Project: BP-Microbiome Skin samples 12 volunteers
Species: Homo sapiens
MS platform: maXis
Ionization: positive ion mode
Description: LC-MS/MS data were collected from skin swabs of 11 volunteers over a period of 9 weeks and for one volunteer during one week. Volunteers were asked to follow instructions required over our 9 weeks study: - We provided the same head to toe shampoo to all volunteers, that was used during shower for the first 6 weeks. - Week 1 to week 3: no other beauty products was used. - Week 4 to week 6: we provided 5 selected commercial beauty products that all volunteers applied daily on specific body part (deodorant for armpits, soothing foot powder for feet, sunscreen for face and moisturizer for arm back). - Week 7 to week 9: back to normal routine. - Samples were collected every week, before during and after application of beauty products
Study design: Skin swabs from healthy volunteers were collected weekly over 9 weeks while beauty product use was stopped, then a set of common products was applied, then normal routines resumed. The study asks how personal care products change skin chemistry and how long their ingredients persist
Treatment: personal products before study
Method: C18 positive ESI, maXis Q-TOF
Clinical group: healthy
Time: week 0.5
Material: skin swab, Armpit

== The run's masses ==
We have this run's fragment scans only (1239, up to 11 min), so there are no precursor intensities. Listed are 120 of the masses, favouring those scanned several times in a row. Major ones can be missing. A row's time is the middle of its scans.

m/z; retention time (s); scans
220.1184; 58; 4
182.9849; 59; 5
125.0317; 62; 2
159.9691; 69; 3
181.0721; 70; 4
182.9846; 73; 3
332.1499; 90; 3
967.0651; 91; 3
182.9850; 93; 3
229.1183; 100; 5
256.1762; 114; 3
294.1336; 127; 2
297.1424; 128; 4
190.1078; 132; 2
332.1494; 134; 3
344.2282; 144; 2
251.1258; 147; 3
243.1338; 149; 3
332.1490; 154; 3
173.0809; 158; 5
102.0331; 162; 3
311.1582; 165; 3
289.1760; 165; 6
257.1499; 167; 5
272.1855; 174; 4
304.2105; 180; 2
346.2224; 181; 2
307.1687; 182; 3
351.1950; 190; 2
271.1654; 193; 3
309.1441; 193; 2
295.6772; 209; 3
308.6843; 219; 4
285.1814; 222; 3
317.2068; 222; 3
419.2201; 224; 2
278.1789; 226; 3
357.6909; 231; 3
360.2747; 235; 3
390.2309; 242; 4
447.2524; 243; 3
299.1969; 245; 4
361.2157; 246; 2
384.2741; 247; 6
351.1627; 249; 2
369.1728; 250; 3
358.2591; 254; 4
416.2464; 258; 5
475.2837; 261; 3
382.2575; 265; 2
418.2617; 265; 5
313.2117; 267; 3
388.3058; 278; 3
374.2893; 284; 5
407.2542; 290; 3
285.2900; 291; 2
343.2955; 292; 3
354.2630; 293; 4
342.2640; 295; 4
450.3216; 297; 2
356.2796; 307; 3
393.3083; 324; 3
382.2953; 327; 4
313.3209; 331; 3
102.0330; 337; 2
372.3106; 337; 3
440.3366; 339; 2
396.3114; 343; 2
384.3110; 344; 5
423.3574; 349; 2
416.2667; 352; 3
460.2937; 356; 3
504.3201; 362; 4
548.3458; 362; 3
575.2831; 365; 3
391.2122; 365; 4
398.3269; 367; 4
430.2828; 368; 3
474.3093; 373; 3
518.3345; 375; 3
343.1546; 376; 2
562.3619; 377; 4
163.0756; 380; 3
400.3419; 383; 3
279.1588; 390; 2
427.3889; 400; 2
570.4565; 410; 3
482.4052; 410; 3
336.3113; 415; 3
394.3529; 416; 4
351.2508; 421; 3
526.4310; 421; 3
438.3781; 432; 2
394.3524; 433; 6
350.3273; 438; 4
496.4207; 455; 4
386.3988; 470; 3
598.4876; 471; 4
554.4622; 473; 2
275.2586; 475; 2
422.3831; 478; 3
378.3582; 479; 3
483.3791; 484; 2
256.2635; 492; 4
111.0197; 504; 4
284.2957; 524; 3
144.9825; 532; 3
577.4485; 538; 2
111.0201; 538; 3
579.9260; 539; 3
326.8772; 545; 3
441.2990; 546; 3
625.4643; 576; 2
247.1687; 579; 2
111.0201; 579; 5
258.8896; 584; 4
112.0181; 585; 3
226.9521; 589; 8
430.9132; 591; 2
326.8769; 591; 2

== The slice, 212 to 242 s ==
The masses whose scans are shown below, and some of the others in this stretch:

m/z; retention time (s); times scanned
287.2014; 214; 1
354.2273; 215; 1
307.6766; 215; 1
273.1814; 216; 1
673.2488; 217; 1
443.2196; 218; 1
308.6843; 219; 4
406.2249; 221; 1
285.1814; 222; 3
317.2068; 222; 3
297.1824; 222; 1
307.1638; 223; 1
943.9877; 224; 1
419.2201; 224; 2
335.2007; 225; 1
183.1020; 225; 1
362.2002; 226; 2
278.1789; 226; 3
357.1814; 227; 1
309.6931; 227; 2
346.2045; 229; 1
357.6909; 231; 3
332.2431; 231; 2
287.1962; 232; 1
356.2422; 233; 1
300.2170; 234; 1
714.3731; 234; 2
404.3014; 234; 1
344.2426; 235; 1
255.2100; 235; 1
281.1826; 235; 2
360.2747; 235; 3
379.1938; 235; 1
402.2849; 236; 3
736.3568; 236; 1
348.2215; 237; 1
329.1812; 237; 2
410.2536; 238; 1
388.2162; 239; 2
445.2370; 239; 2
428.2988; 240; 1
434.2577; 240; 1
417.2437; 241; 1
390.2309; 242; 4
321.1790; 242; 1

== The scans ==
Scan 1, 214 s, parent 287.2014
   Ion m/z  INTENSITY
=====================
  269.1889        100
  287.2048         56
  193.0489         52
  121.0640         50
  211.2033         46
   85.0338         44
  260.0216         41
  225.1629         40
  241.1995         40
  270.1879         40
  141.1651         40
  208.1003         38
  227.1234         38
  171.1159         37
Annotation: Mass differences fit H2O to 269.1889. Small ions: 141.1651 C10H21+.

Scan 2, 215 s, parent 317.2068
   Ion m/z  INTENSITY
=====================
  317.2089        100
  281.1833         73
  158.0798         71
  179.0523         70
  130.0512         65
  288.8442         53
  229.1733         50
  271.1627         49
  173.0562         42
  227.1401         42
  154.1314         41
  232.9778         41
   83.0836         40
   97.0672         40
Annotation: Mass differences fit 2 H2O to 281.1833, C2H6O to 271.1627. Best ion formula, uncertain: C15H29N2O5+. A better scan would help confirm this.

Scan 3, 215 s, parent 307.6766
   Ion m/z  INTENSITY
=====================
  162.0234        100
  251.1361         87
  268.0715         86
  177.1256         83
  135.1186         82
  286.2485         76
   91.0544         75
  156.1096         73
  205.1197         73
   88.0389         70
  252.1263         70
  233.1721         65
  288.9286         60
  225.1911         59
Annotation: Small ions: 91.0544 C7H7+, 88.0389 C3H6NO2+. Possible markers: 91.0544 (benzyl or tropylium).

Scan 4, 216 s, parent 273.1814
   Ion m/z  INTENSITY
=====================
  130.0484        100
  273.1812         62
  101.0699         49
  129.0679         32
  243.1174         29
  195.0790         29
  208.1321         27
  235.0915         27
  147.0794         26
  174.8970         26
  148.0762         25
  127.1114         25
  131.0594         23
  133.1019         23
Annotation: Small ions: 133.1019 C10H13+, 101.0699 C4H9N2O+.

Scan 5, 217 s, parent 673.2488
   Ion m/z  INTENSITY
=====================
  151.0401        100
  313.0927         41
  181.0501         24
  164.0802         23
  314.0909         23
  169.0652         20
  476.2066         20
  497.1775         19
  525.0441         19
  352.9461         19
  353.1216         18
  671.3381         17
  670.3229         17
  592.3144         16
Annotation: Best ion formula, uncertain: C32H42NaO14+. A better scan would help confirm this. Confidence 0.80.

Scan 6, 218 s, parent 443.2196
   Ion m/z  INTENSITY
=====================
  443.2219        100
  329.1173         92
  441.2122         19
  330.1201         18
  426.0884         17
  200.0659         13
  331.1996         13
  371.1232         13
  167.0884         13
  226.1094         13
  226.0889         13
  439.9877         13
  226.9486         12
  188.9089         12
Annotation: Unknown.

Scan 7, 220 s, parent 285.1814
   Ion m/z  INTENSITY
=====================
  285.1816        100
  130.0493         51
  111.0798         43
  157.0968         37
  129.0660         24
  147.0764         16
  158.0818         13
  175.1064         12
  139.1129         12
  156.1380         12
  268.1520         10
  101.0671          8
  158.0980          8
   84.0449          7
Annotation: Likely formula C14H24N2O4 ([M+H]+, ion C14H25N2O4+). Confidence 0.92. Likely class: Carboxylic acids and derivatives.

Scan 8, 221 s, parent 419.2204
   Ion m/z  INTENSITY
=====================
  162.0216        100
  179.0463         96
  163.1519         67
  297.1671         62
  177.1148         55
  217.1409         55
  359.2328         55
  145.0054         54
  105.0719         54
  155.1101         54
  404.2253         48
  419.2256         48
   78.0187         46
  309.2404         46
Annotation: Unknown.

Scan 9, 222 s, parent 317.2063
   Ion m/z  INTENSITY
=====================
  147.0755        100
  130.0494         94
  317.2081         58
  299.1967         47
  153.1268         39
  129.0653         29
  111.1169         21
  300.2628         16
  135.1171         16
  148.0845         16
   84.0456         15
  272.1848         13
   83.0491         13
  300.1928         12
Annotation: Likely formula C15H28N2O5 ([M+H]+, ion C15H29N2O5+). Confidence 0.99. Likely class: Carboxylic acids and derivatives.
Candidates for C15H28N2O5 [M+H]+, with the chance of each:
  3-hydroxydecanoyl glutamine, CCCCCCCC(O)CC(=O)NC(CCC(N)=O)C(=O)O (in silico), p=13%
  other, p=87%

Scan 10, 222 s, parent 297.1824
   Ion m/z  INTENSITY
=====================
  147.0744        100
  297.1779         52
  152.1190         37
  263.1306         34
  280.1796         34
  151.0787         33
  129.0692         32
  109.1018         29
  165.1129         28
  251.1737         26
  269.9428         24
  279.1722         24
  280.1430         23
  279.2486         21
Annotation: Mass differences fit H2O to 279.1722. Small ions: 109.1018 C8H13+.

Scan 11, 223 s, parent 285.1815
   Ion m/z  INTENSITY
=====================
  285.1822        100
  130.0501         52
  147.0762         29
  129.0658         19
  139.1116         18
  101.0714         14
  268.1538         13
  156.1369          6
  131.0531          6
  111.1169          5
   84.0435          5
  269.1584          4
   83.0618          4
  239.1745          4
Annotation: The ion is C14H25N2O4+. Confidence 1.00.

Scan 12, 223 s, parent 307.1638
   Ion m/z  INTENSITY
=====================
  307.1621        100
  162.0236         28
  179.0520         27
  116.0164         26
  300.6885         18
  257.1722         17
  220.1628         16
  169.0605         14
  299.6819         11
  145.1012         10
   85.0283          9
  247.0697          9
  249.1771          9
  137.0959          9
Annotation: Appears at about the same time as scan 7, and the two masses fit one molecule, C14H24N2O4, as [M+H]+ there and [M+Na]+ here. The ion is then C14H24N2NaO4+.

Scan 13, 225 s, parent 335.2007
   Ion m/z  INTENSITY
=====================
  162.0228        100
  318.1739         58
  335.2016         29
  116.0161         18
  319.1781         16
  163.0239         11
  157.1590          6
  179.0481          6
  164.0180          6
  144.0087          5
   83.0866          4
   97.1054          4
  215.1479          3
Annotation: Mass differences fit NH3 to 318.1739. Best ion formula, uncertain: C15H31N2O4S+. Confidence 0.53.

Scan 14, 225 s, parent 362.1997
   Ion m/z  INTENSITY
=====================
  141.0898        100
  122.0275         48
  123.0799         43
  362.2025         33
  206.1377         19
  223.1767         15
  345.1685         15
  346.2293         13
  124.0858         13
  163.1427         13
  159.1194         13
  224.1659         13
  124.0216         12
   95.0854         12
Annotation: Mass differences fit C8H13NO5 to 159.1194. Small ions: 163.1427 C7H19N2O2+, 95.0854 C7H11+.

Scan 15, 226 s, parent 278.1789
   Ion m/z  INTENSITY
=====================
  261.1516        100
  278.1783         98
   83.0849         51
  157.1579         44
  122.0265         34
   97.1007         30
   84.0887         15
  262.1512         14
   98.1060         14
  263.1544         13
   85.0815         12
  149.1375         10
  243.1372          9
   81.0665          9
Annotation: Mass differences fit NH3 to 261.1516, C5H7NO3 to 149.1375. Small ions: 97.1007 C7H13+, 83.0849 C6H11+. Formula candidates: C13H28NO3S+, score 0.35.

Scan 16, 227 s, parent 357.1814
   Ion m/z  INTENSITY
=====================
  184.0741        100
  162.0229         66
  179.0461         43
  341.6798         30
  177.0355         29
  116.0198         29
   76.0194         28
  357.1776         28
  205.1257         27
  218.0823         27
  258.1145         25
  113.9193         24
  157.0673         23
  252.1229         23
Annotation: Not annotated.

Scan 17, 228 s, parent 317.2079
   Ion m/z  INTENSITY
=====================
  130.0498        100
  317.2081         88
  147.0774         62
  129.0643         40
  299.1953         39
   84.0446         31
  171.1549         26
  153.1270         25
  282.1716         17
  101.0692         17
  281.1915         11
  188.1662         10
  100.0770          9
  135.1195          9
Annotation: Likely formula C15H28N2O5 ([M+H]+, ion C15H29N2O5+). Confidence 0.92.
Candidates for C15H28N2O5 [M+H]+, with the chance of each:
  3-hydroxydecanoyl glutamine, CCCCCCCC(O)CC(=O)NC(CCC(N)=O)C(=O)O (in silico), p=12%
  NC(=O)CCC(NC(=O)CCCCCCCCCO)C(=O)O (in silico), p=3%
  other, p=85%

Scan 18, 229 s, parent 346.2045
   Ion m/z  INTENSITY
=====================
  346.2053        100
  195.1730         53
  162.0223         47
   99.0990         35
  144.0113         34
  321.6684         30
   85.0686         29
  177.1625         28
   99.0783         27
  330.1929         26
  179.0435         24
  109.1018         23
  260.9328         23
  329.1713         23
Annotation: Small ions: 109.1018 C8H13+.

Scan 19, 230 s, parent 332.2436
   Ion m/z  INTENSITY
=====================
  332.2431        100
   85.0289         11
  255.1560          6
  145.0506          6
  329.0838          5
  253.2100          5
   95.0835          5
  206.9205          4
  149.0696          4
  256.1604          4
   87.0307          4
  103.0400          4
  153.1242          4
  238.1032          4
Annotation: [M+H]+ of CAR 10:0;O, C17H33NO5 (rule-based lipid annotation). Only the carbons, unsaturation and extra oxygens of the chain are known.

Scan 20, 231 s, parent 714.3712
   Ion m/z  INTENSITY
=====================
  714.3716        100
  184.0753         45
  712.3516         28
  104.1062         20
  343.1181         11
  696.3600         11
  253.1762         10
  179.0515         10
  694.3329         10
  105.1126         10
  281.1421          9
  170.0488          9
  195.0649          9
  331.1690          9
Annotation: Mass differences fit H2O to 696.3600. Small ions: 105.1126 C3H13N4+, 104.1062 C5H14NO+. Possible markers: 104.1062 (choline).

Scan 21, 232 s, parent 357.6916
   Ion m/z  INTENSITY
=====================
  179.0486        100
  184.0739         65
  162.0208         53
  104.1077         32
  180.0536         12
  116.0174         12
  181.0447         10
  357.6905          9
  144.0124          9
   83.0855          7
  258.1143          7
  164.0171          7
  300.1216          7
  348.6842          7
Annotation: Small ions: 104.1077 C5H14NO+, 83.0855 C6H11+. Possible markers: 104.1077 (choline).

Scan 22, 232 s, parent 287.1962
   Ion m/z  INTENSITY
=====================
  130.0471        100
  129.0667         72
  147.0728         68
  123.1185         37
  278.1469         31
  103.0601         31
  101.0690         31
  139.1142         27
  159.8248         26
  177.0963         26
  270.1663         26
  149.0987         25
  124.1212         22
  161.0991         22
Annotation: Likely formula C14H26N2O4 ([M+H]+, ion C14H27N2O4+). Much of the strong signal is not assigned to this ion.

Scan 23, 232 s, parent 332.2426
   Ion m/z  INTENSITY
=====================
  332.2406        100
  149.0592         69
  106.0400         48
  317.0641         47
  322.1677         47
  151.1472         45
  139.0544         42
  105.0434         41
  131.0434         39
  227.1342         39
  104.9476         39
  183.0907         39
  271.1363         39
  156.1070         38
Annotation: No confident match or formula.

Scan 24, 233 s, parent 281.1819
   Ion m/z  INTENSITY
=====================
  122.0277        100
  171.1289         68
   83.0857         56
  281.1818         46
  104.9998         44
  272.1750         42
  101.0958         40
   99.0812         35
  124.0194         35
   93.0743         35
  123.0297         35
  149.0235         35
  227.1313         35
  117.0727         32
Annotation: Small ions: 83.0857 C6H11+.

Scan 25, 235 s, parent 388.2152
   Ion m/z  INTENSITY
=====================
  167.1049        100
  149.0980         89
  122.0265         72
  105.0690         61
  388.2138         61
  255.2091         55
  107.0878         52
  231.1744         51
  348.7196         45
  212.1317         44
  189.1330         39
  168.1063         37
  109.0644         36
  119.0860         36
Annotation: Small ions: 119.0860 C9H11+.

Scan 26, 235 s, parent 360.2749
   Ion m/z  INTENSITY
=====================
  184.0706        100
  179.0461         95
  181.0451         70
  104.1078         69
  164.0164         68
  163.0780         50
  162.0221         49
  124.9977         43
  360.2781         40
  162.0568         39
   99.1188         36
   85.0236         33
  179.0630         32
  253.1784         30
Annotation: Small ions: 104.1078 C5H14NO+. Possible markers: 104.1078 (choline).

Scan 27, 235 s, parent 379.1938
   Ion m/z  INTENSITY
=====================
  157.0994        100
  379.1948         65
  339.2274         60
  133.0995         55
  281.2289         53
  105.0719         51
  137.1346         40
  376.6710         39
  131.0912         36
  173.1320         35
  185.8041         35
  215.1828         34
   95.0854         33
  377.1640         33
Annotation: Small ions: 95.0854 C7H11+.

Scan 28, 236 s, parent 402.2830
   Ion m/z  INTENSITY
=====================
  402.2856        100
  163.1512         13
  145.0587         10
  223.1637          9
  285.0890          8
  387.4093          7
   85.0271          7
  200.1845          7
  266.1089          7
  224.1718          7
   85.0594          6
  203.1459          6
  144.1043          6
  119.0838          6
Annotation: Unknown.

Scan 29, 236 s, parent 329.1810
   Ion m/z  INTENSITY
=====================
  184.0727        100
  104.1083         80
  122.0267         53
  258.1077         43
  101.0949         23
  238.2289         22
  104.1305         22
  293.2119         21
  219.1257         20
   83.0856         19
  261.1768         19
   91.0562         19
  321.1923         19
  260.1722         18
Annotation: Small ions: 104.1083 C5H14NO+, 83.0856 C6H11+. Possible markers: 104.1083 (choline).

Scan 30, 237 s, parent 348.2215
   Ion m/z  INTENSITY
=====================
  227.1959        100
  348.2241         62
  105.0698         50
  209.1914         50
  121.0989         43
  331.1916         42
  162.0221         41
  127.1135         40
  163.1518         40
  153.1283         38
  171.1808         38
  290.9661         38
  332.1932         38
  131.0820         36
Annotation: Small ions: 153.1283 C10H17O+, 105.0698 C8H9+.

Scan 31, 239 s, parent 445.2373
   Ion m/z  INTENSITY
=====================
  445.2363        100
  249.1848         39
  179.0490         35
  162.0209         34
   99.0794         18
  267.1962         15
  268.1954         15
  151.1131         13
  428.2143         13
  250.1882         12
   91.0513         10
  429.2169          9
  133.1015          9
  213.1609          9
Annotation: Likely formula C21H36N2O6S ([M+H]+, ion C21H37N2O6S+). A better scan would help confirm this. Confidence 0.73.

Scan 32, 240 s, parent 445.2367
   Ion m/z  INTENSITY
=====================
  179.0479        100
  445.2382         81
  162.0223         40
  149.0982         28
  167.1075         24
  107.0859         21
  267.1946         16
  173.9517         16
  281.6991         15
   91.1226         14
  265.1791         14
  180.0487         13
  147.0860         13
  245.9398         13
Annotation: Likely formula C21H36N2O6S ([M+H]+, ion C21H37N2O6S+). A better scan would help confirm this. Confidence 0.73.

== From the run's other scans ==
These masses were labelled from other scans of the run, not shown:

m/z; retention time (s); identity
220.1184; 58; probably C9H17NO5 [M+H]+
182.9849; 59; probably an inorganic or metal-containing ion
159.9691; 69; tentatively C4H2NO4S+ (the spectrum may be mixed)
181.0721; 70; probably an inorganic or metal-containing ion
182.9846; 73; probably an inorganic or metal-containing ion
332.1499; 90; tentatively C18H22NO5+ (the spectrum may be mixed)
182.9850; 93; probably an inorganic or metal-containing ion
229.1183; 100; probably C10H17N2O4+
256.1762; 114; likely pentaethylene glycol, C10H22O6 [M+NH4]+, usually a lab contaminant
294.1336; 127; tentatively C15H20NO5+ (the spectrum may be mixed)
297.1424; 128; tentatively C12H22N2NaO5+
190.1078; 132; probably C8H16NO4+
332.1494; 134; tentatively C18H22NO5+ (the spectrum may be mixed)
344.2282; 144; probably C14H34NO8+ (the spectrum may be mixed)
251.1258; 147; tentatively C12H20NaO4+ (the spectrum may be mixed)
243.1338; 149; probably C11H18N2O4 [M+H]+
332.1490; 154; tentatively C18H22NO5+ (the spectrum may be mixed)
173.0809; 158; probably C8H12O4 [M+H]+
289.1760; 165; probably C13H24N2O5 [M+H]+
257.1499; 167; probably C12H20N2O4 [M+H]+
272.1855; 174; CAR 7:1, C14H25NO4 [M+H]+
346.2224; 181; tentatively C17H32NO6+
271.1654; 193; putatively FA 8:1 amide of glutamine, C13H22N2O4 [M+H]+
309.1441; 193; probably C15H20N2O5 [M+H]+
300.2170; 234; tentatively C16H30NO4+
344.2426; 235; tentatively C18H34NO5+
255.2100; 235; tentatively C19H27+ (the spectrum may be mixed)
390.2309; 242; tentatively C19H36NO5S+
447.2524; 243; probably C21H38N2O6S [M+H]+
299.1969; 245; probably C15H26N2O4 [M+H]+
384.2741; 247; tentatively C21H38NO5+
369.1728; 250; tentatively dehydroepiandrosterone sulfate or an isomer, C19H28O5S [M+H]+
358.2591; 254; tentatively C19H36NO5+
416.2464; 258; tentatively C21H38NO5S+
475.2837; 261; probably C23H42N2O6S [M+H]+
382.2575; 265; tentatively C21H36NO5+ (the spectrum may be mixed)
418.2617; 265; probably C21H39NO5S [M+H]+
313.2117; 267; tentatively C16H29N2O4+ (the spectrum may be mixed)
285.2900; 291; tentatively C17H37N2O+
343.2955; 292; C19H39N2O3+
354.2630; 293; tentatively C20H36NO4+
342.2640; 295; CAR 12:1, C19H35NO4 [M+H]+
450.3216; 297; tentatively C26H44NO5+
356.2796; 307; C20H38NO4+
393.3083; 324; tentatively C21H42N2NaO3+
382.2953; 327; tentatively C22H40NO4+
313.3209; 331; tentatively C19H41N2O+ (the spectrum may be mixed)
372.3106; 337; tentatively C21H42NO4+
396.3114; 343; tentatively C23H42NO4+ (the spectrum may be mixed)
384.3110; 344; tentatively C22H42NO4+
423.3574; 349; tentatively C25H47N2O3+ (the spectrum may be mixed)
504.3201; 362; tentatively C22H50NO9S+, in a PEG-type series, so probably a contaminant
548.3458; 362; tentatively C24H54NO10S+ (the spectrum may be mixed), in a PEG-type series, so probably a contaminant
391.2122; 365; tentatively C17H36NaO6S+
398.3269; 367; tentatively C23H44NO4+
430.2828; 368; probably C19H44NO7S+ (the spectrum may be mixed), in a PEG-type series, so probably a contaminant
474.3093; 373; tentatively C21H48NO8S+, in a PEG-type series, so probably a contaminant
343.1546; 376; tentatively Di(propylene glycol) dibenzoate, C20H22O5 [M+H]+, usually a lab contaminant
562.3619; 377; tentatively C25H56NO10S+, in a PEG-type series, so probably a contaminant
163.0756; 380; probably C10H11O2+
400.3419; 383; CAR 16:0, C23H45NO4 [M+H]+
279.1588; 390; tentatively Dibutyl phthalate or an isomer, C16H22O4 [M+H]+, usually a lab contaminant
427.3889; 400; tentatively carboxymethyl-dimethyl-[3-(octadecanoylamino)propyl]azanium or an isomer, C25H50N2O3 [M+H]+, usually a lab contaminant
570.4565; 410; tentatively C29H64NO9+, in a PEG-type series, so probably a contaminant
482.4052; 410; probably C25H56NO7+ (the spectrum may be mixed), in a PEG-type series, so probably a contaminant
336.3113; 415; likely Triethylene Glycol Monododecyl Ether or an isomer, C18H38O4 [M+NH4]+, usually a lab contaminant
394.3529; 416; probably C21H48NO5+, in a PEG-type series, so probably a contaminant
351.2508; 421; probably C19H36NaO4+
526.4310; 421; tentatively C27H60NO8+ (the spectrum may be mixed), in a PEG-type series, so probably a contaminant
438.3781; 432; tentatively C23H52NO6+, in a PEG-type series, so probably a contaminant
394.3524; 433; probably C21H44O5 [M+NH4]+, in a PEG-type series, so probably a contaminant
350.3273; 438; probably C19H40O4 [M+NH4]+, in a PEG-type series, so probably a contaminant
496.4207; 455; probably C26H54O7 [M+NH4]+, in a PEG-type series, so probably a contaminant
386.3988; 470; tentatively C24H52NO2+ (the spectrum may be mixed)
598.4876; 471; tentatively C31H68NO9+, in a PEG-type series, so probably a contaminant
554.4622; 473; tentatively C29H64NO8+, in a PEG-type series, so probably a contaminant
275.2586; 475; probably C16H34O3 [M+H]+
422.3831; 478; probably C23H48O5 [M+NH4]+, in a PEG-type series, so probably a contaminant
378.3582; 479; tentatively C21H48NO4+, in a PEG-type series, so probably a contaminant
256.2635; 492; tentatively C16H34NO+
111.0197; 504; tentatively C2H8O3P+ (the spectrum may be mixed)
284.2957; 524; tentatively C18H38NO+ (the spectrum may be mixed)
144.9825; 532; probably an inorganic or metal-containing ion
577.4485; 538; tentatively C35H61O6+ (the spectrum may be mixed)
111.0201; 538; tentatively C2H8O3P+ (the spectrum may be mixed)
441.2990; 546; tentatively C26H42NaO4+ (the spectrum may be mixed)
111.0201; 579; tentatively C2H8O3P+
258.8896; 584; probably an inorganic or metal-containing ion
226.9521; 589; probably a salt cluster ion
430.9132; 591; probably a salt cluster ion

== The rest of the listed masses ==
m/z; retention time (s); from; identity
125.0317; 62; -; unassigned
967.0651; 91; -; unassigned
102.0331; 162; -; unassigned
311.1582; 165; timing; probably [M+Na]+ of the molecule that gives 289.1760 (C13H24N2O5)
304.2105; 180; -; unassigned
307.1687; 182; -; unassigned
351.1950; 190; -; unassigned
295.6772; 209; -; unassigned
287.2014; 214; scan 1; unassigned
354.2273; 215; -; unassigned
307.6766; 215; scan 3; unassigned
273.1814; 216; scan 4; unassigned
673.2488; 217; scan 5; tentatively C32H42NaO14+
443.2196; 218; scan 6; unassigned
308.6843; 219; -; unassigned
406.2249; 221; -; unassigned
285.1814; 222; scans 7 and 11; probably C14H24N2O4 [M+H]+
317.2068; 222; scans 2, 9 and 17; probably C15H28N2O5 [M+H]+
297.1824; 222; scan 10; unassigned
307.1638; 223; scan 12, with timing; probably [M+Na]+ of the molecule that gives 285.1814 (C14H24N2O4)
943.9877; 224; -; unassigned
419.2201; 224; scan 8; unassigned
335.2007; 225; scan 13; tentatively C15H31N2O4S+
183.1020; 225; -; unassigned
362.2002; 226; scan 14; unassigned
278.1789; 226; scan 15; unassigned
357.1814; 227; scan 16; unassigned
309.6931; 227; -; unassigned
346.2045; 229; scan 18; unassigned
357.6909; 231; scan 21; unassigned
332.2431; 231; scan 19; CAR 10:0;O, C17H33NO5 [M+H]+
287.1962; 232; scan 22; probably C14H26N2O4 [M+H]+ (the spectrum may be mixed)
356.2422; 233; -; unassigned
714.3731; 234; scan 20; unassigned
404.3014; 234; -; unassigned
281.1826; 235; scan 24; unassigned
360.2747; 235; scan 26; unassigned
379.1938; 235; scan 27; unassigned
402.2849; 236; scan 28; unassigned
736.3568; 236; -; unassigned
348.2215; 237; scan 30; unassigned
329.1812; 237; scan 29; unassigned
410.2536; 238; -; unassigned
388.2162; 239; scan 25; unassigned
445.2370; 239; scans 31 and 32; probably C21H36N2O6S [M+H]+
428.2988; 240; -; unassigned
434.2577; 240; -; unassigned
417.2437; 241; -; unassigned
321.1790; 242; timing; probably [M+Na]+ of the molecule that gives 299.1969 (C15H26N2O4)
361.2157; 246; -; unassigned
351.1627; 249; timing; probably [M+H-H2O]+ of the molecule that gives 369.1728 (tentatively dehydroepiandrosterone sulfate or an isomer)
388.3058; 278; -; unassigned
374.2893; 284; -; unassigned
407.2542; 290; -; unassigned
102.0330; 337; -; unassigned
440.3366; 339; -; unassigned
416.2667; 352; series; probably an ethoxylated polymer, one of a series with steps of C2H4O
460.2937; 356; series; probably an ethoxylated polymer, one of a series with steps of C2H4O
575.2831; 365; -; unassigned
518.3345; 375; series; probably an ethoxylated polymer, one of a series with steps of C2H4O
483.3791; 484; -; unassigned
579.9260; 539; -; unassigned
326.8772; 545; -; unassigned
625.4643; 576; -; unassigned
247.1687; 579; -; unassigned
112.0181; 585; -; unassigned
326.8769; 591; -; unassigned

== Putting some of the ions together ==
- At 165 s, 2 masses probably come from one molecule, C13H24N2O5: 289.1760 [M+H]+ and 311.1582 [M+Na]+.
- At 222 s, 2 masses probably come from one molecule, C14H24N2O4: 285.1814 [M+H]+ and 307.1638 [M+Na]+.
- At 245 s, 2 masses probably come from one molecule, C15H26N2O4: 299.1969 [M+H]+ and 321.1790 [M+Na]+.
- At 250 s, 2 masses probably come from one molecule, tentatively dehydroepiandrosterone sulfate or an isomer (C19H28O5S): 369.1728 [M+H]+ and 351.1627 [M+H-H2O]+.